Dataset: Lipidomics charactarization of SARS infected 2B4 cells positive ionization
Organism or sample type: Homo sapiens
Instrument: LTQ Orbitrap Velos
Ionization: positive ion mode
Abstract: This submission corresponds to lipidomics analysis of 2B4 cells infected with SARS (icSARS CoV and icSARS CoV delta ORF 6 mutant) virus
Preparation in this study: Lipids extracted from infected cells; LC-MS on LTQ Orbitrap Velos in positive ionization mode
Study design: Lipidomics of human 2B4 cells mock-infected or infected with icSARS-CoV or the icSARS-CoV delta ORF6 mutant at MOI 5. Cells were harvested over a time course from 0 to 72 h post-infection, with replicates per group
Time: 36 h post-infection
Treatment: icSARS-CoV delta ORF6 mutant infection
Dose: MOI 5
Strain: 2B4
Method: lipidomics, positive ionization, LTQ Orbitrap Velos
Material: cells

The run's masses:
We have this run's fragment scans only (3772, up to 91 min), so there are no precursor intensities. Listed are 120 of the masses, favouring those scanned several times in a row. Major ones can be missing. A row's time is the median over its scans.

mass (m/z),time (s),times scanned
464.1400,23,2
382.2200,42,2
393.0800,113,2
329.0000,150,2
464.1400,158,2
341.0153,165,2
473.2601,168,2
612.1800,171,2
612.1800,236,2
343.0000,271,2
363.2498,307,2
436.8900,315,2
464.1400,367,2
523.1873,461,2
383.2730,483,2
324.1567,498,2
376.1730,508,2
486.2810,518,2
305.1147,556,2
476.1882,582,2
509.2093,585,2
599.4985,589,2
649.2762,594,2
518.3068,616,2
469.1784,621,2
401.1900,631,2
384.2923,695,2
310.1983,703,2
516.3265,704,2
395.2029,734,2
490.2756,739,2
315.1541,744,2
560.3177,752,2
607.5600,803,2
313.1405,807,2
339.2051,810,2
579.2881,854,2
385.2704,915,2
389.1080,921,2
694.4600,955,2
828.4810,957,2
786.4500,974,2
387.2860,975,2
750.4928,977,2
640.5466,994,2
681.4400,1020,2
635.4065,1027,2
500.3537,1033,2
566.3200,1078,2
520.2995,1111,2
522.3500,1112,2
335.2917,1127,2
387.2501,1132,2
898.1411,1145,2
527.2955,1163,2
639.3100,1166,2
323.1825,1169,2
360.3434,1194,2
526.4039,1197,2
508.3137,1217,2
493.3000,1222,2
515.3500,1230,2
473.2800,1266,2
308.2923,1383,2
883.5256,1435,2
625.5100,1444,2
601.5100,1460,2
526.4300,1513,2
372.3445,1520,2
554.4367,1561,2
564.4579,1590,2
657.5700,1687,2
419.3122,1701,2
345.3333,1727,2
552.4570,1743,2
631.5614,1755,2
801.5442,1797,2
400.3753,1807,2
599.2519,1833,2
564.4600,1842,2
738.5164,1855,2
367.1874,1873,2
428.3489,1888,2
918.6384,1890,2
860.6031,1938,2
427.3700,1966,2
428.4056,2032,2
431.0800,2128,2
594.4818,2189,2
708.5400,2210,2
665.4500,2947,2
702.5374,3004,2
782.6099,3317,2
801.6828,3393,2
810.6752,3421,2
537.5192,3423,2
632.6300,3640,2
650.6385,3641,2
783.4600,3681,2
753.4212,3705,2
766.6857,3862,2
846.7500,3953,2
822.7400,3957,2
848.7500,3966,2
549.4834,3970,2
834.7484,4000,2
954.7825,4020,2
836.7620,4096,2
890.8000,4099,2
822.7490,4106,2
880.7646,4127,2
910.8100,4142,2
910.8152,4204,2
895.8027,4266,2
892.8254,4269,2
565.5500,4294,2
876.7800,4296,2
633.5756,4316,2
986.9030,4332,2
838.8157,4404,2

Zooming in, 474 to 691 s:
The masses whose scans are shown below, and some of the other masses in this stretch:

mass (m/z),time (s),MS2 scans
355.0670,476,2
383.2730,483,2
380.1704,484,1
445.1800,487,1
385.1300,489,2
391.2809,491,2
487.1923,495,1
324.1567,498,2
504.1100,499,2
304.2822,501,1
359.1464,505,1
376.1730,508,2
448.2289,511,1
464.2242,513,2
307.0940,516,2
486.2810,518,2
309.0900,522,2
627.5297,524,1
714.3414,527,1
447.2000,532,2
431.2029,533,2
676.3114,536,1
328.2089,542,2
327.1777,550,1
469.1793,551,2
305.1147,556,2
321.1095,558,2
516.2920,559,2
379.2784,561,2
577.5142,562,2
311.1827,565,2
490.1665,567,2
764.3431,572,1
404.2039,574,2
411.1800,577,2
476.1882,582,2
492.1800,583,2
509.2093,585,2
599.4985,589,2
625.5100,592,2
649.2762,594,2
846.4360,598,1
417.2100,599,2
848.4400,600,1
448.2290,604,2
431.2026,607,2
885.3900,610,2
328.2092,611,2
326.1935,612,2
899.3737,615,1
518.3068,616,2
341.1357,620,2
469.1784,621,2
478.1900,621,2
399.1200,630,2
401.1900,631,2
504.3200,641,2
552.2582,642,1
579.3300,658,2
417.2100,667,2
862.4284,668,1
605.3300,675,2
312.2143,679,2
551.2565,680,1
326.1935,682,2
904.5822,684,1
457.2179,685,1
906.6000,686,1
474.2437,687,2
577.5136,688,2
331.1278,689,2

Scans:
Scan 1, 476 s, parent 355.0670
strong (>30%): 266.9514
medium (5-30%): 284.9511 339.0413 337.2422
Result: Reads as inorganic or metal-containing ion.

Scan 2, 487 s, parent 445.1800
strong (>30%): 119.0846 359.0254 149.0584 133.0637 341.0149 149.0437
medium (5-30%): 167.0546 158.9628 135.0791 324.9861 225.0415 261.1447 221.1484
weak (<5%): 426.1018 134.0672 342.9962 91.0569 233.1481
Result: Fragments with one fitting formula: 149.0437 C5H9O5+, 135.0791 C9H11O+, 119.0846 C9H11+.

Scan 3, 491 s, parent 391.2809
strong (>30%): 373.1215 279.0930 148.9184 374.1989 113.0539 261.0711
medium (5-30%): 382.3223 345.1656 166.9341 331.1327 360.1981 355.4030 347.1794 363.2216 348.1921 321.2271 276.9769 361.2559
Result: Best ion formula, uncertain: C24H39O4+. Some main peaks are unassigned, so the spectrum may be mixed.

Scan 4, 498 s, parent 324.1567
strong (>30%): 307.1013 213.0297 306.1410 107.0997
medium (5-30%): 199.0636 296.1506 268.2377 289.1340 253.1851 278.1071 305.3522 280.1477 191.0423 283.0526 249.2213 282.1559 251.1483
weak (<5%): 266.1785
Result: Best ion formula, uncertain: C20H22NO3+. A better scan would help confirm this. Some main peaks are unassigned, so the spectrum may be mixed.

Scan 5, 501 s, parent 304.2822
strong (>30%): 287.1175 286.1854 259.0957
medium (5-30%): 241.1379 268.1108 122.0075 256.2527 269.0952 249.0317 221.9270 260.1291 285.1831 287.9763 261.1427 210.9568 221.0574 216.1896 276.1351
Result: Composition C17H38NO3+; not identified further. A better scan would help confirm this. Some main peaks are unassigned, so the spectrum may be mixed.

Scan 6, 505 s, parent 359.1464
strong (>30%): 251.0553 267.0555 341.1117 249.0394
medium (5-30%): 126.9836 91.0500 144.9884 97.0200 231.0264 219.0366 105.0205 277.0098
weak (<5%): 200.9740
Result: Best ion formula, uncertain: C20H23O6+. This ion alone may not settle the call. Some main peaks are unassigned, so the spectrum may be mixed.

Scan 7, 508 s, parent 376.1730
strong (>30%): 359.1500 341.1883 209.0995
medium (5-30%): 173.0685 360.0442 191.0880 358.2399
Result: Best ion formula, uncertain: C20H26NO6+. A better scan would help confirm this.

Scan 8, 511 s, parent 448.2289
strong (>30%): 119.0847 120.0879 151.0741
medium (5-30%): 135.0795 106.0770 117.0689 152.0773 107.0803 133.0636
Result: Fragments with one fitting formula: 135.0795 C9H11O+, 119.0847 C9H11+, 117.0689 C9H9+.

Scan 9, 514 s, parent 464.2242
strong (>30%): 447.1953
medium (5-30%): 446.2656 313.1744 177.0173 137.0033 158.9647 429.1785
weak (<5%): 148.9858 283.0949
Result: Best ion formula, uncertain: C24H34NO8+.

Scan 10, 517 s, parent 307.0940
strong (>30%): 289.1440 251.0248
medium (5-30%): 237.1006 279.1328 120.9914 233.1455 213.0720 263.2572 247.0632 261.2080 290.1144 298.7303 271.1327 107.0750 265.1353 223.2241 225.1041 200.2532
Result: Composition C19H15O4+; not identified further. A better scan would help confirm this. Some main peaks are unassigned, so the spectrum may be mixed.

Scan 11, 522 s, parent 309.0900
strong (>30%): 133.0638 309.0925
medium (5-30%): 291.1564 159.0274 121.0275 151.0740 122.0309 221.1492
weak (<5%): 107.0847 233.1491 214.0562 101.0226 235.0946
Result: Fragments with one fitting formula: 159.0274 C6H7O5+. Tentative formulas, best first: C10H17N2O9+, score 0.20.

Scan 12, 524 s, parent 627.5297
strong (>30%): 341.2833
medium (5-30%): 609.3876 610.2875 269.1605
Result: Best ion formula, uncertain: C41H71O4+. A better scan would help confirm this.

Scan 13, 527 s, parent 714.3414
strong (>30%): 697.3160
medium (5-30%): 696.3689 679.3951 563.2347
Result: Precursor loses NH3 to 697.3160.

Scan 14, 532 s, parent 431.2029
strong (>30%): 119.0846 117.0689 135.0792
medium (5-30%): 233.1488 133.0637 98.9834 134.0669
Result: Best ion formula, uncertain: C24H31O7+.
Peaks: m/z 117.0689 C9H9+; m/z 119.0846 C9H11+; m/z 133.0637 C9H9O+; m/z 135.0792 C9H11O+

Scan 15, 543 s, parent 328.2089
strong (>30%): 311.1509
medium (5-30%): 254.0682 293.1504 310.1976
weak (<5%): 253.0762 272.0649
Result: Best ion formula, uncertain: C17H30NO5+. A better scan would help confirm this. Some main peaks are unassigned, so the spectrum may be mixed.

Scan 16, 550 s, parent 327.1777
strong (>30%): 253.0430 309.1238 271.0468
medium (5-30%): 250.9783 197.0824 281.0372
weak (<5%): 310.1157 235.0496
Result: Best ion formula, uncertain: C17H27O6+. A better scan would help confirm this. Some main peaks are unassigned, so the spectrum may be mixed.

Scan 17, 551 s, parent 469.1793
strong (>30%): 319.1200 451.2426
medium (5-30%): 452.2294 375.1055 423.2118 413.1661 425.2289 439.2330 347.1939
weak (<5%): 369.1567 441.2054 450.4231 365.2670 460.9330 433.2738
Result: Best ion formula, uncertain: C24H30NaO8+.

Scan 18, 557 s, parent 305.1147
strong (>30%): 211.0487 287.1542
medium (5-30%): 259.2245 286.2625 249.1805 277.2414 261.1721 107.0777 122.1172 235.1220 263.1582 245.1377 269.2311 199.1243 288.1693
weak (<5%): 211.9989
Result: Composition C20H17O3+; not identified further. A better scan would help confirm this. Some main peaks are unassigned, so the spectrum may be mixed.

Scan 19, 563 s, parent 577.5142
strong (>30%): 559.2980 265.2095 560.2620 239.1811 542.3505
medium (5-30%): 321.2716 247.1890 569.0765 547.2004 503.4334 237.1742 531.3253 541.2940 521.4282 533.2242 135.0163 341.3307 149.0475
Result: Best ion formula, uncertain: C37H69O4+.

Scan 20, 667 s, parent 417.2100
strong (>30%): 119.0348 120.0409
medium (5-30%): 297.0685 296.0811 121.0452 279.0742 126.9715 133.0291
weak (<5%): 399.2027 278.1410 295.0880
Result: Tentative formulas, best first: C21H29N4O5+, score 0.15.

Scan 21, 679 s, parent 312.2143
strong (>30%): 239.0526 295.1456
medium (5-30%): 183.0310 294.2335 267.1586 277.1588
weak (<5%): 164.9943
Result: Composition C17H30NO4+; not identified further. A better scan would help confirm this. Some main peaks are unassigned, so the spectrum may be mixed.

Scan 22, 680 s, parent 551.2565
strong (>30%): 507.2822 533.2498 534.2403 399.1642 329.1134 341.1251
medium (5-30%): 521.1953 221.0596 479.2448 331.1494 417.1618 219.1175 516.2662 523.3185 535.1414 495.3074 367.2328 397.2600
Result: Best ion formula, uncertain: C30H40NaO8+.

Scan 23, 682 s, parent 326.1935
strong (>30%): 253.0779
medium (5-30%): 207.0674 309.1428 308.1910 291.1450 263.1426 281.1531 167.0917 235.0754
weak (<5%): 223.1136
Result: Composition C17H28NO5+; not identified further. A better scan would help confirm this. Some main peaks are unassigned, so the spectrum may be mixed.

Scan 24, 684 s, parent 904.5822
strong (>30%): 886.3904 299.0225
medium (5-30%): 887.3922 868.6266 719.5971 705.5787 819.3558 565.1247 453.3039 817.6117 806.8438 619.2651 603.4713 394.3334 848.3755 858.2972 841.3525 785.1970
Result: Best ion formula, uncertain: C47H87NO13P+. A better scan would help confirm this.

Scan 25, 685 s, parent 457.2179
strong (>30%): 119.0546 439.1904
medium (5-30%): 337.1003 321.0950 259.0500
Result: Best ion formula, uncertain: C26H33O7+. This ion alone may not settle the call.

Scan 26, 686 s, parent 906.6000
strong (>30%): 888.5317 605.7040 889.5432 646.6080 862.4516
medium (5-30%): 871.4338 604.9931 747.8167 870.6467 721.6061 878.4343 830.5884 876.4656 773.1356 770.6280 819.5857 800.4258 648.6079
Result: Best ion formula, uncertain: C47H89NO13P+. Some main peaks are unassigned, so the spectrum may be mixed.

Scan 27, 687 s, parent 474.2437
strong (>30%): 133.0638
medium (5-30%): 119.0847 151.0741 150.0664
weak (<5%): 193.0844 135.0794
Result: Best ion formula, uncertain: C26H36NO7+. A better scan would help confirm this.
Peaks: m/z 119.0847 C9H11+; m/z 133.0638 C9H9O+; m/z 135.0794 C9H11O+; m/z 151.0741 C9H11O2+; m/z 193.0844 C11H13O3+

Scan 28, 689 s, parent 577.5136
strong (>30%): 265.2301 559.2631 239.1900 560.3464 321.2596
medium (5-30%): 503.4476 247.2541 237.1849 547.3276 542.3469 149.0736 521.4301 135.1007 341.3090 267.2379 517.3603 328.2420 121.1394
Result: Composition C37H69O4+; not identified further. A better scan would help confirm this.

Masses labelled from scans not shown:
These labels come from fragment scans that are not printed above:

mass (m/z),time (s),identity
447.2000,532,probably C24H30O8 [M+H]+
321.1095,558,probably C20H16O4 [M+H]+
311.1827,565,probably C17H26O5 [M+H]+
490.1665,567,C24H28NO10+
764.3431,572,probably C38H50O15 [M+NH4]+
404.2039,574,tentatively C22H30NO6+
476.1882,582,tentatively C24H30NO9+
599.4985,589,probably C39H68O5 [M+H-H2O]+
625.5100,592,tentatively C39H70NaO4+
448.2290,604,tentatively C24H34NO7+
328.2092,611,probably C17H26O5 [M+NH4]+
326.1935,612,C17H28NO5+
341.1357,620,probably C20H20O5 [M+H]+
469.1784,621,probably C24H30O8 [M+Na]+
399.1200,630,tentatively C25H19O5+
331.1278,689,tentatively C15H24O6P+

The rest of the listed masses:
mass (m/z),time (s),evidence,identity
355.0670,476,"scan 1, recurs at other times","probably an inorganic or metal-containing ion (perhaps background, or a peak's tail)"
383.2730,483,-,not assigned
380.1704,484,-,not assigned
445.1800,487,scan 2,not assigned
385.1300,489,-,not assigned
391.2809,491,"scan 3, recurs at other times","tentatively C24H39O4+ (the spectrum may be mixed) (perhaps background, or a peak's tail)"
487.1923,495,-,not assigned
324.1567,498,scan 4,tentatively C20H22NO3+ (the spectrum may be mixed)
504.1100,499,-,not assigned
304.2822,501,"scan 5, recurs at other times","probably C17H38NO3+ (the spectrum may be mixed) (perhaps background, or a peak's tail)"
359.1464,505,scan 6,tentatively C20H23O6+ (the spectrum may be mixed)
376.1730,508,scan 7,tentatively C20H26NO6+
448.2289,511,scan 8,not assigned
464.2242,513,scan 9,tentatively C24H34NO8+
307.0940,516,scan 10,probably C19H15O4+ (the spectrum may be mixed)
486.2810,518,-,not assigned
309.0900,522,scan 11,not assigned
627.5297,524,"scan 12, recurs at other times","tentatively C41H71O4+ (perhaps background, or a peak's tail)"
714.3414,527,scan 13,not assigned
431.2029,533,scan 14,tentatively C24H31O7+
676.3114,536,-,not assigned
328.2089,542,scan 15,tentatively C17H30NO5+ (the spectrum may be mixed)
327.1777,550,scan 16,tentatively C17H27O6+ (the spectrum may be mixed)
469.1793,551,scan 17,tentatively C24H30NaO8+
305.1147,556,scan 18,probably C20H17O3+ (the spectrum may be mixed)
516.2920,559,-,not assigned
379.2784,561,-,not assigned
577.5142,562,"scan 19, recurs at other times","tentatively C37H69O4+ (perhaps background, or a peak's tail)"
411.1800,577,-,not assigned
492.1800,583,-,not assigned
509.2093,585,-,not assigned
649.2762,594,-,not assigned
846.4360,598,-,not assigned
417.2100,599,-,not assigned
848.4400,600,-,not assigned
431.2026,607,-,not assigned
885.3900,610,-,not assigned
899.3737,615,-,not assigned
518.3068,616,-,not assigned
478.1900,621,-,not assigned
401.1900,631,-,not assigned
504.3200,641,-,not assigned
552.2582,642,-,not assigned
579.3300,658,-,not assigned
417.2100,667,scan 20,not assigned
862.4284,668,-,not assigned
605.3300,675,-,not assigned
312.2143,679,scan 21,probably C17H30NO4+ (the spectrum may be mixed)
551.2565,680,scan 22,tentatively C30H40NaO8+
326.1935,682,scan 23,probably C17H28NO5+ (the spectrum may be mixed)
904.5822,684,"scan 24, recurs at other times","tentatively C47H87NO13P+ (perhaps background, or a peak's tail)"
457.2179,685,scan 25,tentatively C26H33O7+
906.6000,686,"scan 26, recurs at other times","tentatively C47H89NO13P+ (the spectrum may be mixed) (perhaps background, or a peak's tail)"
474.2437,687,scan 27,tentatively C26H36NO7+
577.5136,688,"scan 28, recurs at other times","probably C37H69O4+ (perhaps background, or a peak's tail)"